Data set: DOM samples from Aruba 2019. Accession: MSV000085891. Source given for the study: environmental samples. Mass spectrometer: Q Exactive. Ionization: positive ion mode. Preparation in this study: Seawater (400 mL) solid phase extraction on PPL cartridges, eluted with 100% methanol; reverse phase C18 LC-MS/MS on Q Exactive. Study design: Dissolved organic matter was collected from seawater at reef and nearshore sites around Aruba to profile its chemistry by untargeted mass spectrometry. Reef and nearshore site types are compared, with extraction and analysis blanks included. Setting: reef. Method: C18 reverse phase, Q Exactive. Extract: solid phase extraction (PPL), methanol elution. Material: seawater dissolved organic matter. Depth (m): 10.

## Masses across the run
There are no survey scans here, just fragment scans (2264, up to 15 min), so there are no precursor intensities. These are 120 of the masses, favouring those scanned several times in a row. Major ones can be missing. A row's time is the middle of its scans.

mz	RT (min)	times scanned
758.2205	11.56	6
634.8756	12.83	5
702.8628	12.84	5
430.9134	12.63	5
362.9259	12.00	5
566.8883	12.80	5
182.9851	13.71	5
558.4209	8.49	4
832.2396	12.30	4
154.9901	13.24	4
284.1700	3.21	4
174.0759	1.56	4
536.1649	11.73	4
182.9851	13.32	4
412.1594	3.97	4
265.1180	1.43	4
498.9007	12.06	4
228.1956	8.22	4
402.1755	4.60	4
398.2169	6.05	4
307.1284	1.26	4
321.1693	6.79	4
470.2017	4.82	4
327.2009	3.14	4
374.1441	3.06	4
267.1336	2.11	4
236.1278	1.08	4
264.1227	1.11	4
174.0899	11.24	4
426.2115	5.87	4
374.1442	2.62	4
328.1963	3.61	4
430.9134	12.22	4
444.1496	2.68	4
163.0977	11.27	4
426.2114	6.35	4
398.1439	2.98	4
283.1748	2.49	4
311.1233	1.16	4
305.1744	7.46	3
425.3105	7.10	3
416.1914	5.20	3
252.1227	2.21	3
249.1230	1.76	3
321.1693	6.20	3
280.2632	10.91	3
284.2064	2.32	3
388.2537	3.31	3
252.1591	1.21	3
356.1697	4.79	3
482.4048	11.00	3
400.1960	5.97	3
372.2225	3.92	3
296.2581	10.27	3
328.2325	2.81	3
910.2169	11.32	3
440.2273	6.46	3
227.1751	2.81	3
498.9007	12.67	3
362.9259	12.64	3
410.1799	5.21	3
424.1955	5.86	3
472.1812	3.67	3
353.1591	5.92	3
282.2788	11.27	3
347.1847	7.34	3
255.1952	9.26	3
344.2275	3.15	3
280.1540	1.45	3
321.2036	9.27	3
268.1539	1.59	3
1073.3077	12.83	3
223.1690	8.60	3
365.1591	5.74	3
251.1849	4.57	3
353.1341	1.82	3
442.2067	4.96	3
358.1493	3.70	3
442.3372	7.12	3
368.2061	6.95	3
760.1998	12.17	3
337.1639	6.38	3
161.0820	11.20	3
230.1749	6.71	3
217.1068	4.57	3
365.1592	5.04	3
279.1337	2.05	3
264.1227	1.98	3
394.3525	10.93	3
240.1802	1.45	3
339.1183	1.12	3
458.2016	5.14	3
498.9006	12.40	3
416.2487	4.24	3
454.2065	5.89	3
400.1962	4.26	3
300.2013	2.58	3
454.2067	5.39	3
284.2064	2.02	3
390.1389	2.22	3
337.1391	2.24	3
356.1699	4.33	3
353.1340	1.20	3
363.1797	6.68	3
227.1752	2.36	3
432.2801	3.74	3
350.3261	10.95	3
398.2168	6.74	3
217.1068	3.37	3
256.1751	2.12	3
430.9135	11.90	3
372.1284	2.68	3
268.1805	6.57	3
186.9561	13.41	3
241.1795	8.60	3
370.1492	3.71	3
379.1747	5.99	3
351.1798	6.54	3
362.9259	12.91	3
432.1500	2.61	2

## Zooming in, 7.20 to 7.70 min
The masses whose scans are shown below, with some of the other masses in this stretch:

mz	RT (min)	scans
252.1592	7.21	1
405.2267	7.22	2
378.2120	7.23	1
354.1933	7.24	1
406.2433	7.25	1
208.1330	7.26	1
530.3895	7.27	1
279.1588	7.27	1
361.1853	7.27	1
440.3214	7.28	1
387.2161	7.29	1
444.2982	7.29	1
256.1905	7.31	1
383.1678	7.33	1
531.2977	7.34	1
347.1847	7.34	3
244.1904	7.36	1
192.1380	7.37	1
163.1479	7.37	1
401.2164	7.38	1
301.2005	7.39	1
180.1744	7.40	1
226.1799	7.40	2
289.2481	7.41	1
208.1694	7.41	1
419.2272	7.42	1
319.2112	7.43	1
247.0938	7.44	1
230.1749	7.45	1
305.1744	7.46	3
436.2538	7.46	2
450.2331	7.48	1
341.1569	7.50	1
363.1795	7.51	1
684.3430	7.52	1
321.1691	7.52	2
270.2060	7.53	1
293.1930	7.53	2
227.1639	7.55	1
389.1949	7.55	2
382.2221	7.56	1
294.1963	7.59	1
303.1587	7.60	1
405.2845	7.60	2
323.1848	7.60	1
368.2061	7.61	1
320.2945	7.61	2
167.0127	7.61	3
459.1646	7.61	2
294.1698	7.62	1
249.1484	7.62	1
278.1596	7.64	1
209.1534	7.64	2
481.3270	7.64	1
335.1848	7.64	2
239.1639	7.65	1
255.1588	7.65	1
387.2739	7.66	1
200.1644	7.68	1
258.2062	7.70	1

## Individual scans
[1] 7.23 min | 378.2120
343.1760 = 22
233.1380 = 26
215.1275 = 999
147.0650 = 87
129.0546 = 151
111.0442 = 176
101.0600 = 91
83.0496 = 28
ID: C17H32NO8+; most likely C17H28O8 as [M+NH4]+. No structure assigned. Confidence 0.99. Class: Carboxylic acids and derivatives.
Peaks:
- m/z 215.1275 C11H19O4+ (C6H13NO4 lost)
- m/z 147.0650 C6H11O4+
- m/z 129.0546 C6H9O3+
- m/z 111.0442 C6H7O2+
- m/z 101.0600 C5H9O2+

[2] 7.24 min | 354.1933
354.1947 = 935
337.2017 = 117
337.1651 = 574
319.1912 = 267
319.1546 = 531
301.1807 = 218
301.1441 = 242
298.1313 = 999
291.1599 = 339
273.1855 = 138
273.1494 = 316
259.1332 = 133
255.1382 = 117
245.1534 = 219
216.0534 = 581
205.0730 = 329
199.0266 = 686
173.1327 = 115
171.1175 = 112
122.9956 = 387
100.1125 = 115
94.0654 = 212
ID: Losses from the precursor: C4H8 to 298.1313. Fragments with one fitting formula: 173.1327 C13H17+, 171.1175 C13H15+, 100.1125 C6H14N+, 94.0654 C6H8N+. Formula candidates: C18H29ClN3O2+, score 0.14.

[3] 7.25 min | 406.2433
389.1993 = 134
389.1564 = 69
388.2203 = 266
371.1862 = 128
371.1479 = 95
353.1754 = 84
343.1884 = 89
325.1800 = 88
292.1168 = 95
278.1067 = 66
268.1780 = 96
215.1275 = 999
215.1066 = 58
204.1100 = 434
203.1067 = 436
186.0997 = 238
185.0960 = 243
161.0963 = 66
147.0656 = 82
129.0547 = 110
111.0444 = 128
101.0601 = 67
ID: Ion formula probably C19H36NO8+. Confidence 0.51.
Peaks:
- m/z 215.1275 C11H19O4+ (C8H17NO4 lost)
- m/z 215.1066 C14H15O2+
- m/z 203.1067 C13H15O2+
- m/z 185.0960 C13H13O+
- m/z 161.0963 C11H13O+
- m/z 147.0656 C6H11O4+
- m/z 129.0547 C6H9O3+
- m/z 111.0444 C6H7O2+
- m/z 101.0601 C5H9O2+

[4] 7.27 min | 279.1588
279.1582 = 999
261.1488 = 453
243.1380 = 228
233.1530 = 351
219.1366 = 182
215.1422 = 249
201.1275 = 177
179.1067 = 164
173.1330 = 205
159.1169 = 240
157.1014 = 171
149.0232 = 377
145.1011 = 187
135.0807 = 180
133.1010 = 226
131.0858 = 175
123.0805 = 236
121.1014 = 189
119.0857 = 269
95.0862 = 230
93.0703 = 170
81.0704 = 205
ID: C16H23O4+; most likely C16H22O4 as [M+H]+. No structure assigned. Confidence 0.84.
Peaks:
- m/z 279.1582 precursor
- m/z 261.1488 C16H21O3+ (H2O lost)
- m/z 243.1380 C16H19O2+ (2 H2O lost)
- m/z 233.1530 C15H21O2+ (CH2O2 lost)
- m/z 201.1275 C14H17O+ (C2H6O3 lost)
- m/z 179.1067 C11H15O2+ (C5H8O2 lost)
- m/z 173.1330 C13H17+ (C3H6O4 lost)
- m/z 159.1169 C12H15+ (C4H8O4 lost)
- m/z 157.1014 C12H13+ (C4H10O4 lost)
- m/z 149.0232 C8H5O3+ (C8H18O lost)
- m/z 145.1011 C11H13+ (C5H10O4 lost)
- m/z 135.0807 C9H11O+ (C7H12O3 lost)
- m/z 133.1010 C10H13+ (C6H10O4 lost)
- m/z 131.0858 C10H11+ (C6H12O4 lost)
- m/z 123.0805 C8H11O+ (C8H12O3 lost)
- m/z 121.1014 C9H13+ (C7H10O4 lost)
- m/z 119.0857 C9H11+ (C7H12O4 lost)
- m/z 95.0862 C7H11+ (C9H12O4 lost)
- m/z 93.0703 C7H9+ (C9H14O4 lost)
- m/z 81.0704 C6H9+ (C10H14O4 lost)

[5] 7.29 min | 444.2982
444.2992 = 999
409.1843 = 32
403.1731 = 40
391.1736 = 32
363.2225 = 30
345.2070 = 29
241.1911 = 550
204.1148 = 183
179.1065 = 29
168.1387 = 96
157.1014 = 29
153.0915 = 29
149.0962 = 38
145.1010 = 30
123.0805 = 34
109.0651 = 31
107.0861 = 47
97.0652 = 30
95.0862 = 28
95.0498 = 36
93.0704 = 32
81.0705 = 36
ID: Fragments with one fitting formula: 168.1387 C10H18NO+, 157.1014 C12H13+, 153.0915 C9H13O2+, 149.0962 C10H13O+, 145.1010 C11H13+, 123.0805 C8H11O+, 109.0651 C7H9O+, 107.0861 C8H11+, 97.0652 C6H9O+, 93.0704 C7H9+.

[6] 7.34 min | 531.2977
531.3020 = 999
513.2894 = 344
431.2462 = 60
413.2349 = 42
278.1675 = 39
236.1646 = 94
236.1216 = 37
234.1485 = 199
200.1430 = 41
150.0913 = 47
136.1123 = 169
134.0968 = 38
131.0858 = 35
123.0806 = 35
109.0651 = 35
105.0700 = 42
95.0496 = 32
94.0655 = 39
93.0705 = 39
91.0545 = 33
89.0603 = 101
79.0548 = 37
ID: Losses from the precursor: H2O to 513.2894. Fragments with one fitting formula: 150.0913 C9H12NO+, 136.1123 C9H14N+, 134.0968 C9H12N+, 131.0858 C10H11+, 123.0806 C8H11O+, 109.0651 C7H9O+, 105.0700 C8H9+, 95.0496 C6H7O+, 94.0655 C6H8N+, 91.0545 C7H7+, 89.0603 C4H9O2+. Formula candidates: C29H44N2O5P+, score 0.14.

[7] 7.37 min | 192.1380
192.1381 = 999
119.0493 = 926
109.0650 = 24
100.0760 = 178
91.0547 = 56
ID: Likely DEET, CCN(CC)C(=O)c1cccc(C)c1 (C12H17NO, [M+H]+). Confidence 0.73. Class: Benzene and substituted derivatives.
Peaks:
- m/z 192.1381 precursor
- m/z 119.0493 C8H7O+ (piece *C(=O)c1cccc(C)c1)
- m/z 100.0760 C5H10NO+ (piece *C(=O)N(CC)CC)
- m/z 91.0547 C7H7+ (piece *c1cccc(C)c1)
Chance of each structure for C12H17NO [M+H]+:
- DEET, CCN(CC)C(=O)c1cccc(C)c1 0.73
- none of these 0.27

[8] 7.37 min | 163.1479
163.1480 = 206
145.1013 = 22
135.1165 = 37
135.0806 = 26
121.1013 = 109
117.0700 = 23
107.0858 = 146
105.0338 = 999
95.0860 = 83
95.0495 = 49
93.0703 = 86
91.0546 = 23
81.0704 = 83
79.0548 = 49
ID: Ion formula probably C12H19+. Possibly formed in the source. Much of the strong signal is not assigned to this ion.

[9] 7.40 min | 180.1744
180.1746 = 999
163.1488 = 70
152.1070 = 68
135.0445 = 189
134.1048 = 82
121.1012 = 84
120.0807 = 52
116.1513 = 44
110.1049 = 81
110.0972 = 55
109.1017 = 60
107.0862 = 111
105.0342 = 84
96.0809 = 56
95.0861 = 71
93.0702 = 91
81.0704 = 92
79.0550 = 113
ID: Composition C12H22N+; not identified further. Possibly formed in the source. Confidence 1.00.
Peaks:
- m/z 180.1746 precursor
- m/z 163.1488 C12H19+ (NH3 lost)
- m/z 121.1012 C9H13+ (C3H9N lost)
- m/z 110.0972 C7H12N+ (C5H10 lost)
- m/z 109.1017 C8H13+ (C4H9N lost)
- m/z 107.0862 C8H11+ (C4H11N lost)
- m/z 96.0809 C6H10N+ (C6H12 lost)
- m/z 95.0861 C7H11+ (C5H11N lost)
- m/z 93.0702 C7H9+ (C5H13N lost)
- m/z 81.0704 C6H9+ (C6H13N lost)
- m/z 79.0550 C6H7+ (C6H15N lost)

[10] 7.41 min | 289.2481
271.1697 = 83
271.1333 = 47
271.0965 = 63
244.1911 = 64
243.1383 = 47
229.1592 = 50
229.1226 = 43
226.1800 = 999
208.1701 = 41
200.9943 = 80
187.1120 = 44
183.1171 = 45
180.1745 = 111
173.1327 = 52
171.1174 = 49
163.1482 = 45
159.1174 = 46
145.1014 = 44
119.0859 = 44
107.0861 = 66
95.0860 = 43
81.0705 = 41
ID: Ion formula probably C15H33N2O3+. Another ion of the same compound would help confirm this. Confidence 0.75.
Peaks:
- m/z 244.1911 C13H26NO3+ (C2H7N lost)
- m/z 226.1800 C13H24NO2+
- m/z 208.1701 C13H22NO+
- m/z 180.1745 C12H22N+
- m/z 163.1482 C12H19+
- m/z 145.1014 C11H13+
- m/z 119.0859 C9H11+
- m/z 107.0861 C8H11+
- m/z 95.0860 C7H11+
- m/z 81.0705 C6H9+

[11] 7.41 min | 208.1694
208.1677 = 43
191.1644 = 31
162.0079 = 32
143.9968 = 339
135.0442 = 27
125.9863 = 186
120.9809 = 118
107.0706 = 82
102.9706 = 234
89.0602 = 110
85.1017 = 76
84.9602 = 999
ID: Ion formula probably C13H22NO+. Another ion of the same compound would help confirm this. Much of the strong signal is not assigned to this ion.

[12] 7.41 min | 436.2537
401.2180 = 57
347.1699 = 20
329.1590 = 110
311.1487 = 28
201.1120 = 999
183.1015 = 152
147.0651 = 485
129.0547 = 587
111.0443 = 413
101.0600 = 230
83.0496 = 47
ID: Likely (AA-BD)2 linear, O=C(O)CCCCC(=O)OCCCCOC(=O)CCCCC(=O)OCCCCO (C20H34O9, [M+NH4]+). Confidence 0.82. Class: Hydroxy acids and derivatives.
Peaks:
- m/z 401.2180 C20H33O8+ (H2O + NH3 lost)
- m/z 201.1120 C10H17O4+
- m/z 183.1015 C10H15O3+
- m/z 147.0651 C6H11O4+ (piece *OC(=O)CCCCC(=O)O)
- m/z 129.0547 C6H9O3+
- m/z 111.0443 C6H7O2+
- m/z 101.0600 C5H9O2+ (piece *CCCCC(=O)O)
- m/z 83.0496 C5H7O+
Chance of each structure for C20H34O9 [M+NH4]+:
- (AA-BD)2 linear, O=C(O)CCCCC(=O)OCCCCOC(=O)CCCCC(=O)OCCCCO 0.82
- none of these 0.18

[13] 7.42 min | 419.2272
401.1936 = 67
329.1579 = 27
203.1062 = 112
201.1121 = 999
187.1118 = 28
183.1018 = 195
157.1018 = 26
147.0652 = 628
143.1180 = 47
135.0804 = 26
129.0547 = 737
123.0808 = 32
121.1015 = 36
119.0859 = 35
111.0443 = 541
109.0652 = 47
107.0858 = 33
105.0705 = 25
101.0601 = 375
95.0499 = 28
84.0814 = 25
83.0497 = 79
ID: Elutes with scan 12, and the two masses fit one molecule, C20H34O9, as [M+NH4]+ there and [M+H]+ here. [M+H]+ of C20H34O9; best candidate, uncertain: (AA-BD)2 linear, O=C(O)CCCCC(=O)OCCCCOC(=O)CCCCC(=O)OCCCCO. Confidence 0.60. Class: Hydroxy acids and derivatives.
Peaks:
- m/z 203.1062 C13H15O2+
- m/z 201.1121 C10H17O4+
- m/z 183.1018 C10H15O3+
- m/z 147.0652 C6H11O4+
- m/z 129.0547 C6H9O3+
- m/z 111.0443 C6H7O2+
- m/z 109.0652 C7H9O+
- m/z 101.0601 C5H9O2+
- m/z 83.0497 C5H7O+
Chance of each structure for C20H34O9 [M+H]+:
- (AA-BD)2 linear, O=C(O)CCCCC(=O)OCCCCOC(=O)CCCCC(=O)OCCCCO 0.60
- none of these 0.40

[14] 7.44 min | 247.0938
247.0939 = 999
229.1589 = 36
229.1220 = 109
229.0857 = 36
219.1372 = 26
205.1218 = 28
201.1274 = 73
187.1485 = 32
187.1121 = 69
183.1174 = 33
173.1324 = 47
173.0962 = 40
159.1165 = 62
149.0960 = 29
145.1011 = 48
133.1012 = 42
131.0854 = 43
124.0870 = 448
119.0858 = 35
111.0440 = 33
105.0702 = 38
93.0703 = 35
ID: C12H16NaO4+; most likely C12H16O4 as [M+Na]+. No structure assigned.

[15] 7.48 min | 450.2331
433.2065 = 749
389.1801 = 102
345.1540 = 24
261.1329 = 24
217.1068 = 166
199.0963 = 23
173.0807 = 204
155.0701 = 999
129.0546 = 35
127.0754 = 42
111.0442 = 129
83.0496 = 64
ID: Likely 1,4,7,14,17,20-hexaoxacyclohexacosane-8,13,21,26-tetrone, O=C1CCCCC(=O)OCCOCCOC(=O)CCCCC(=O)OCCOCCO1 (C20H32O10, [M+NH4]+). Confidence 0.73.
Peaks:
- m/z 433.2065 C20H33O10+ (NH3 lost)
- m/z 389.1801 C18H29O9+ (C2H7NO lost)
- m/z 217.1068 C10H17O5+
- m/z 173.0807 C8H13O4+
- m/z 155.0701 C8H11O3+
- m/z 127.0754 C7H11O2+
- m/z 111.0442 C6H7O2+
- m/z 83.0496 C5H7O+
Chance of each structure for C20H32O10 [M+NH4]+:
- 1,4,7,14,17,20-hexaoxacyclohexacosane-8,13,21,26-tetrone, O=C1CCCCC(=O)OCCOCCOC(=O)CCCCC(=O)OCCOCCO1 0.73
- none of these 0.27

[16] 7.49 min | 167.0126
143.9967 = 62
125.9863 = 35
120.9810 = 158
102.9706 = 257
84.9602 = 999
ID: Reads as inorganic or metal-containing ion. Confidence 0.80.

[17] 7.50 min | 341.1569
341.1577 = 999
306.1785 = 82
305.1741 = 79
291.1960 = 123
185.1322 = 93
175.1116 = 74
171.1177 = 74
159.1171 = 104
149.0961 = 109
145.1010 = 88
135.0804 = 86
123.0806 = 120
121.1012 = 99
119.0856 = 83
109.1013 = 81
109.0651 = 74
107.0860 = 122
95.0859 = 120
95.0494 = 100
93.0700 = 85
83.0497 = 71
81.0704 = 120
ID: C15H26NaO7+; most likely C15H26O7 as [M+Na]+. No structure assigned. This scan alone may not settle the call. Confidence 0.90.
Peaks:
- m/z 341.1577 precursor
- m/z 185.1322 C14H17+
- m/z 175.1116 C12H15O+
- m/z 171.1177 C13H15+
- m/z 159.1171 C12H15+
- m/z 149.0961 C10H13O+
- m/z 145.1010 C11H13+
- m/z 135.0804 C9H11O+
- m/z 123.0806 C8H11O+
- m/z 121.1012 C9H13+
- m/z 119.0856 C9H11+
- m/z 109.1013 C8H13+
- m/z 109.0651 C7H9O+
- m/z 107.0860 C8H11+
- m/z 95.0859 C7H11+
- m/z 95.0494 C6H7O+
- m/z 93.0700 C7H9+
- m/z 83.0497 C5H7O+
- m/z 81.0704 C6H9+

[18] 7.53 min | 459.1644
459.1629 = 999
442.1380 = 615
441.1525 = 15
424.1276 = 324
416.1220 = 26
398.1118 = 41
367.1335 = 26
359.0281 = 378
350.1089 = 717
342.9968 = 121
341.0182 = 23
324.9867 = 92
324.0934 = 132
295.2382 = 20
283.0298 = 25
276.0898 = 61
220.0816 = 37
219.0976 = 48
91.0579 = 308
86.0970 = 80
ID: Losses from the precursor: NH3 to 442.1380, H2O + NH3 to 424.1276. Fragments with one fitting formula: 86.0970 C5H12N+.

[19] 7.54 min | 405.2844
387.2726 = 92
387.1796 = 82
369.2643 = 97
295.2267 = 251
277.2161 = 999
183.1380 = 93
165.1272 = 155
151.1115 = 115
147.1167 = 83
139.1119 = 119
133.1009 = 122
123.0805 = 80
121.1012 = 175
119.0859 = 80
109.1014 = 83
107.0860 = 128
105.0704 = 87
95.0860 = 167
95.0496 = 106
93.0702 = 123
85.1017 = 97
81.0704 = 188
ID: A weak lead: MG 18:1;O3, C21H40O7, [M+H]+. Confidence 0.53.
Peaks:
- m/z 369.2643 C21H37O5+ (2 H2O lost)
- m/z 295.2267 C18H31O3+
- m/z 277.2161 C18H29O2+
- m/z 183.1380 C11H19O2+
- m/z 165.1272 C11H17O+
- m/z 151.1115 C10H15O+
- m/z 147.1167 C11H15+
- m/z 139.1119 C9H15O+
- m/z 133.1009 C10H13+
- m/z 123.0805 C8H11O+
- m/z 121.1012 C9H13+
- m/z 119.0859 C9H11+
- m/z 109.1014 C8H13+
- m/z 107.0860 C8H11+
- m/z 105.0704 C8H9+
- m/z 95.0860 C7H11+
- m/z 95.0496 C6H7O+
- m/z 93.0702 C7H9+
- m/z 85.1017 C6H13+
- m/z 81.0704 C6H9+

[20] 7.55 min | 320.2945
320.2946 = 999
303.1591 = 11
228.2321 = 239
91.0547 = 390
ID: C21H38NO+; most likely C21H38NO as [M]+. No structure assigned. Confidence 0.92. Class: Benzene and substituted derivatives.
Peaks:
- m/z 320.2946 precursor
- m/z 228.2321 C14H30NO+ (C7H8 lost)
- m/z 91.0547 C7H7+
Chance of each structure for C21H38NO [M]+:
- benzyl-(12-hydroxydodecyl)-dimethylazanium, C[N+](C)(CCCCCCCCCCCCO)Cc1ccccc1 0.48
- benzyl-(2-hydroxydodecyl)-dimethylazanium, CCCCCCCCCCC(O)C[N+](C)(C)Cc1ccccc1 0.12
- benzyl-(11-hydroxydodecyl)-dimethylazanium, CC(O)CCCCCCCCCC[N+](C)(C)Cc1ccccc1 0.10
- none of these 0.30

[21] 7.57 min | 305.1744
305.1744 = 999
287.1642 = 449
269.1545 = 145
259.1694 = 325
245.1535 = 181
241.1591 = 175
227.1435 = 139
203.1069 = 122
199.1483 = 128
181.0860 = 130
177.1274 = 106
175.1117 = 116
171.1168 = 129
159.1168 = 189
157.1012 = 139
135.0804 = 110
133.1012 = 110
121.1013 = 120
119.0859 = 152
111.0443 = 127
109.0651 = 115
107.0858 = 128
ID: Composition C18H25O4+; not identified further. Confidence 1.00.
Peaks:
- m/z 305.1744 precursor
- m/z 287.1642 C18H23O3+ (H2O lost)
- m/z 269.1545 C18H21O2+ (2 H2O lost)
- m/z 259.1694 C17H23O2+ (CH2O2 lost)
- m/z 245.1535 C16H21O2+ (C2H4O2 lost)
- m/z 241.1591 C17H21O+ (CH2O2 + H2O lost)
- m/z 227.1435 C16H19O+ (C2H6O3 lost)
- m/z 203.1069 C13H15O2+ (C5H10O2 lost)
- m/z 199.1483 C15H19+ (C3H6O4 lost)
- m/z 181.0860 C10H13O3+ (C8H12O lost)
- m/z 177.1274 C12H17O+ (C6H8O3 lost)
- m/z 175.1117 C12H15O+ (C6H10O3 lost)
- m/z 171.1168 C13H15+ (C5H10O4 lost)
- m/z 159.1168 C12H15+ (C6H10O4 lost)
- m/z 157.1012 C12H13+ (C6H12O4 lost)
- m/z 135.0804 C9H11O+ (C9H14O3 lost)
- m/z 133.1012 C10H13+ (C8H12O4 lost)
- m/z 121.1013 C9H13+ (C9H12O4 lost)
- m/z 119.0859 C9H11+ (C9H14O4 lost)
- m/z 111.0443 C6H7O2+ (C12H18O2 lost)
- m/z 109.0651 C7H9O+ (C11H16O3 lost)
- m/z 107.0858 C8H11+ (C10H14O4 lost)

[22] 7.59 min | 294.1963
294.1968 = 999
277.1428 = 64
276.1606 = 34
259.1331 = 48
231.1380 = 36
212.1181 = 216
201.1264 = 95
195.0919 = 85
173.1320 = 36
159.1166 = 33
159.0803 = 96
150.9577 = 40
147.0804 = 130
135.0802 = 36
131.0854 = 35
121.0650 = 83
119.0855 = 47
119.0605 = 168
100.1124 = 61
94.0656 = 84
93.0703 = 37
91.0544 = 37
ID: C19H24N3+; most likely C19H23N3 as [M+H]+. No structure assigned. Confidence 0.93. Class: Benzene and substituted derivatives.
Peaks:
- m/z 294.1968 precursor
- m/z 212.1181 C13H14N3+ (C6H10 lost)
- m/z 201.1264 C12H15N3+•
- m/z 195.0919 C13H11N2+ (C6H13N lost)
- m/z 173.1320 C13H17+ (C6H7N3 lost)
- m/z 159.1166 C12H15+ (C7H9N3 lost)
- m/z 135.0802 C7H9N3+•
- m/z 131.0854 C10H11+ (C9H13N3 lost)
- m/z 119.0855 C9H11+ (C10H13N3 lost)
- m/z 119.0605 C7H7N2+ (C12H17N lost)
- m/z 100.1124 C6H14N+ (C13H10N2 lost)
- m/z 94.0656 C6H8N+
- m/z 93.0703 C7H9+
- m/z 91.0544 C7H7+
Chance of each structure for C19H23N3 [M+H]+:
- 2-cyclohexyl-1,3-diphenylguanidine, c1ccc(NC(=NC2CCCCC2)Nc2ccccc2)cc1 0.26
- none of these 0.74

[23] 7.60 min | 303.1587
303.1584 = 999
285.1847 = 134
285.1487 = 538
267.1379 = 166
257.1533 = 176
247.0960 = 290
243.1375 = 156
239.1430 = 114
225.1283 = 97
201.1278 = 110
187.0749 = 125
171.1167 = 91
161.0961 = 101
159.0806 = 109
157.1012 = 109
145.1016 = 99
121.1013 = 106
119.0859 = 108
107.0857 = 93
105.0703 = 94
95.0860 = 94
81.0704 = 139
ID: Composition C18H23O4+; not identified further. Confidence 1.00.
Peaks:
- m/z 303.1584 precursor
- m/z 285.1487 C18H21O3+ (H2O lost)
- m/z 267.1379 C18H19O2+ (2 H2O lost)
- m/z 257.1533 C17H21O2+ (CH2O2 lost)
- m/z 247.0960 C14H15O4+ (C4H8 lost)
- m/z 243.1375 C16H19O2+ (C2H4O2 lost)
- m/z 239.1430 C17H19O+ (CH2O2 + H2O lost)
- m/z 225.1283 C16H17O+ (C2H6O3 lost)
- m/z 201.1278 C14H17O+ (C4H6O3 lost)
- m/z 187.0749 C12H11O2+ (C6H12O2 lost)
- m/z 171.1167 C13H15+ (C5H8O4 lost)
- m/z 161.0961 C11H13O+ (C7H10O3 lost)
- m/z 159.0806 C11H11O+ (C7H12O3 lost)
- m/z 157.1012 C12H13+ (C6H10O4 lost)
- m/z 145.1016 C11H13+ (C7H10O4 lost)
- m/z 121.1013 C9H13+ (C9H10O4 lost)
- m/z 119.0859 C9H11+ (C9H12O4 lost)
- m/z 107.0857 C8H11+ (C10H12O4 lost)
- m/z 105.0703 C8H9+ (C10H14O4 lost)
- m/z 95.0860 C7H11+
- m/z 81.0704 C6H9+

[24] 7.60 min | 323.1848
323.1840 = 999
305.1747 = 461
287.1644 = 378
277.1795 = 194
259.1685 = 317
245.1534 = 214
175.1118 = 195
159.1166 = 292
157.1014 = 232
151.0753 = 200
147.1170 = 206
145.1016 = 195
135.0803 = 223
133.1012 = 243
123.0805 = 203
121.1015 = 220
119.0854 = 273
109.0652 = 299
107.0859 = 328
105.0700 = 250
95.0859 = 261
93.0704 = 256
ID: C18H27O5+; most likely C18H26O5 as [M+H]+. No structure assigned. Confidence 0.87.
Peaks:
- m/z 323.1840 precursor
- m/z 305.1747 C18H25O4+ (H2O lost)
- m/z 287.1644 C18H23O3+ (2 H2O lost)
- m/z 277.1795 C17H25O3+ (CH2O2 lost)
- m/z 245.1534 C16H21O2+ (C2H6O3 lost)
- m/z 175.1118 C12H15O+ (C6H12O4 lost)
- m/z 159.1166 C12H15+ (C6H12O5 lost)
- m/z 157.1014 C12H13+ (C6H14O5 lost)
- m/z 151.0753 C9H11O2+ (C9H16O3 lost)
- m/z 147.1170 C11H15+ (C7H12O5 lost)
- m/z 145.1016 C11H13+ (C7H14O5 lost)
- m/z 135.0803 C9H11O+ (C9H16O4 lost)
- m/z 133.1012 C10H13+ (C8H14O5 lost)
- m/z 123.0805 C8H11O+
- m/z 121.1015 C9H13+
- m/z 119.0854 C9H11+
- m/z 109.0652 C7H9O+
- m/z 107.0859 C8H11+
- m/z 105.0700 C8H9+
- m/z 95.0859 C7H11+
- m/z 93.0704 C7H9+

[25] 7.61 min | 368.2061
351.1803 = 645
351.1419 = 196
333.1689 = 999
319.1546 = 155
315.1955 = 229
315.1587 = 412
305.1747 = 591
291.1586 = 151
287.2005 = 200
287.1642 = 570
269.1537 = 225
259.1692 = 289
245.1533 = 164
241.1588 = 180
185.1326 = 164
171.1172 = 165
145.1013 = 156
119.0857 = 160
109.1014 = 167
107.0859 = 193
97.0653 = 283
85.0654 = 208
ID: C19H30NO6+; most likely C19H26O6 as [M+NH4]+. No structure assigned. Confidence 0.96.
Peaks:
- m/z 351.1803 C19H27O6+ (NH3 lost)
- m/z 319.1546 C18H23O5+
- m/z 315.1587 C19H23O4+ (2 H2O + NH3 lost)
- m/z 305.1747 C18H25O4+ (CH5NO2 lost)
- m/z 291.1586 C17H23O4+ (C2H7NO2 lost)
- m/z 287.1642 C18H23O3+
- m/z 269.1537 C18H21O2+
- m/z 259.1692 C17H23O2+ (C2H7NO4 lost)
- m/z 245.1533 C16H21O2+ (C3H9NO4 lost)
- m/z 241.1588 C17H21O+
- m/z 185.1326 C14H17+ (C5H13NO6 lost)
- m/z 171.1172 C13H15+ (C6H15NO6 lost)
- m/z 145.1013 C11H13+
- m/z 119.0857 C9H11+
- m/z 109.1014 C8H13+
- m/z 107.0859 C8H11+
- m/z 97.0653 C6H9O+
- m/z 85.0654 C5H9O+

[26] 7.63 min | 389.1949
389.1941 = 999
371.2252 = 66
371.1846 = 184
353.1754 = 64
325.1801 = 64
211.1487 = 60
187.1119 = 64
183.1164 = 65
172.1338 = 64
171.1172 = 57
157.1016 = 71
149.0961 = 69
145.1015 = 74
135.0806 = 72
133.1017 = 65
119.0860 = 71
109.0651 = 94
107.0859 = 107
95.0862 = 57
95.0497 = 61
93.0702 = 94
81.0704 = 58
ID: Composition C22H29O6+; not identified further. Confidence 0.99.
Peaks:
- m/z 389.1941 precursor
- m/z 371.1846 C22H27O5+ (H2O lost)
- m/z 353.1754 C22H25O4+ (2 H2O lost)
- m/z 325.1801 C21H25O3+ (CH2O2 + H2O lost)
- m/z 211.1487 C16H19+ (C6H10O6 lost)
- m/z 187.1119 C13H15O+
- m/z 183.1164 C14H15+
- m/z 171.1172 C13H15+
- m/z 157.1016 C12H13+
- m/z 149.0961 C10H13O+
- m/z 145.1015 C11H13+
- m/z 135.0806 C9H11O+
- m/z 133.1017 C10H13+
- m/z 119.0860 C9H11+
- m/z 109.0651 C7H9O+
- m/z 107.0859 C8H11+
- m/z 95.0862 C7H11+
- m/z 95.0497 C6H7O+
- m/z 93.0702 C7H9+
- m/z 81.0704 C6H9+

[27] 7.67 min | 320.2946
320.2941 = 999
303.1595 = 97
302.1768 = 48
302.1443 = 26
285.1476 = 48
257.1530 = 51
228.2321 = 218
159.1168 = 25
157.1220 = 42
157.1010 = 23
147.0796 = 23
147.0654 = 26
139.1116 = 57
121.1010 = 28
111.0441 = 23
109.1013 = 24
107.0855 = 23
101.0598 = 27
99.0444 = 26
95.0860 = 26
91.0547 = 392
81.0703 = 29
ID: Ion formula probably C21H38NO+. This scan alone may not settle the call. Confidence 0.82.
Peaks:
- m/z 320.2941 precursor
- m/z 228.2321 C14H30NO+ (C7H8 lost)
- m/z 159.1168 C12H15+
- m/z 157.1010 C12H13+
- m/z 139.1116 C9H15O+ (C12H23N lost)
- m/z 121.1010 C9H13+ (C12H25NO lost)
- m/z 109.1013 C8H13+
- m/z 107.0855 C8H11+
- m/z 95.0860 C7H11+
- m/z 91.0547 C7H7+
- m/z 81.0703 C6H9+

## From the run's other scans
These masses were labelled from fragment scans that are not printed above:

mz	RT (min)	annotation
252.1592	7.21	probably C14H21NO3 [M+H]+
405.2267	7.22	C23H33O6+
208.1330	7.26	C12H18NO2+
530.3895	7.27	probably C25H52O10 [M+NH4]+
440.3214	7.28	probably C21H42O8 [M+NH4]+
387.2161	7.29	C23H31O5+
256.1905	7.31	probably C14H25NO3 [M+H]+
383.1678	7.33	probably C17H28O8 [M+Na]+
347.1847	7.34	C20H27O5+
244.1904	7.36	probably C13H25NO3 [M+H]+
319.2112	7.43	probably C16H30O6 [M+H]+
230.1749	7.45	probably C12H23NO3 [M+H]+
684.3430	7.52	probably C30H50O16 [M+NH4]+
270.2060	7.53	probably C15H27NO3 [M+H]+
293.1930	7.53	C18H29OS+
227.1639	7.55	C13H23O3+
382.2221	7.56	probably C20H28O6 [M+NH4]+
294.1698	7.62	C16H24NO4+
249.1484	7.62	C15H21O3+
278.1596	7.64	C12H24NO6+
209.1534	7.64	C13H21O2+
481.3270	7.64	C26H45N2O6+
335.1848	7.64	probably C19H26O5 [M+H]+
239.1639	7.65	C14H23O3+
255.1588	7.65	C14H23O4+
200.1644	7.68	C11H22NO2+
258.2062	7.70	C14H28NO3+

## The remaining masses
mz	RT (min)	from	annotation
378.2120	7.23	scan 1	probably C17H28O8 [M+NH4]+
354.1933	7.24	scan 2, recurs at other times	no label (perhaps background, or a peak's tail)
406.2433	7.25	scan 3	tentatively C19H36NO8+
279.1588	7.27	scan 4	probably C16H22O4 [M+H]+
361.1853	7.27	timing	probably [M+H]+ of the molecule that gives 378.2120 (C17H28O8)
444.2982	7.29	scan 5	no label
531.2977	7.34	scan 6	no label
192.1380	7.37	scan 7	likely DEET, C12H17NO [M+H]+
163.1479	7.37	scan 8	tentatively C12H19+ (the spectrum may be mixed)
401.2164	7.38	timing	probably [M+H-H2O]+ of the molecule that gives 436.2538 (likely (AA-BD)2 linear), usually a lab contaminant
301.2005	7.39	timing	probably [M+H-H2O]+ of the molecule that gives 319.2112 (C16H30O6)
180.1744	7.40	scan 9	C12H22N+
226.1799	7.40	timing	probably [M+H-H2O]+ of the molecule that gives 244.1904 (C13H25NO3)
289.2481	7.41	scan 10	tentatively C15H33N2O3+
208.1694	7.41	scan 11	tentatively C13H22NO+ (the spectrum may be mixed)
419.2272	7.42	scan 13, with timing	probably [M+H]+ of the molecule that gives 436.2538 (likely (AA-BD)2 linear), usually a lab contaminant
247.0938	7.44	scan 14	probably C12H16O4 [M+Na]+
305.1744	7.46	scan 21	C18H25O4+
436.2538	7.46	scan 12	likely (AA-BD)2 linear, C20H34O9 [M+NH4]+, usually a lab contaminant
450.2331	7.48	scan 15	likely 1,4,7,14,17,20-hexaoxacyclohexacosane-8,13,21,26-tetrone, C20H32O10 [M+NH4]+, usually a lab contaminant
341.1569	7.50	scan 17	probably C15H26O7 [M+Na]+
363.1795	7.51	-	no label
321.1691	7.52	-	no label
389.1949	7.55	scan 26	C22H29O6+
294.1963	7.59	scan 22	probably C19H23N3 [M+H]+
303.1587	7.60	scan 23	C18H23O4+
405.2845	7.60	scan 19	tentatively MG 18:1;O3, C21H40O7 [M+H]+
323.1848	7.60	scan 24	probably C18H26O5 [M+H]+
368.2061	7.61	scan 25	probably C19H26O6 [M+NH4]+
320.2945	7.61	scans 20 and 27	probably C21H38NO [M]+
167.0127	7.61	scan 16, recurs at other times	probably an inorganic or metal-containing ion (perhaps background, or a peak's tail)
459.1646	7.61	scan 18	no label
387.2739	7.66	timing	probably [M+H-H2O]+ of the molecule that gives 405.2845 (tentatively MG 18:1;O3)

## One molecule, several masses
- At 7.23 min, 2 masses probably come from one molecule, C17H28O8: 378.2120 [M+NH4]+ and 361.1853 [M+H]+.
- At 7.36 min, 2 masses probably come from one molecule, C13H25NO3: 244.1904 [M+H]+ and 226.1799 [M+H-H2O]+.
- At 7.43 min, 2 masses probably come from one molecule, C16H30O6: 319.2112 [M+H]+ and 301.2005 [M+H-H2O]+.
- At 7.46 min, 3 masses probably come from one molecule, likely (AA-BD)2 linear (C20H34O9), usually a lab contaminant: 436.2538 [M+NH4]+, 419.2272 [M+H]+ and 401.2164 [M+H-H2O]+.
- At 7.60 min, 2 masses probably come from one molecule, tentatively MG 18:1;O3 (C21H40O7): 405.2845 [M+H]+ and 387.2739 [M+H-H2O]+.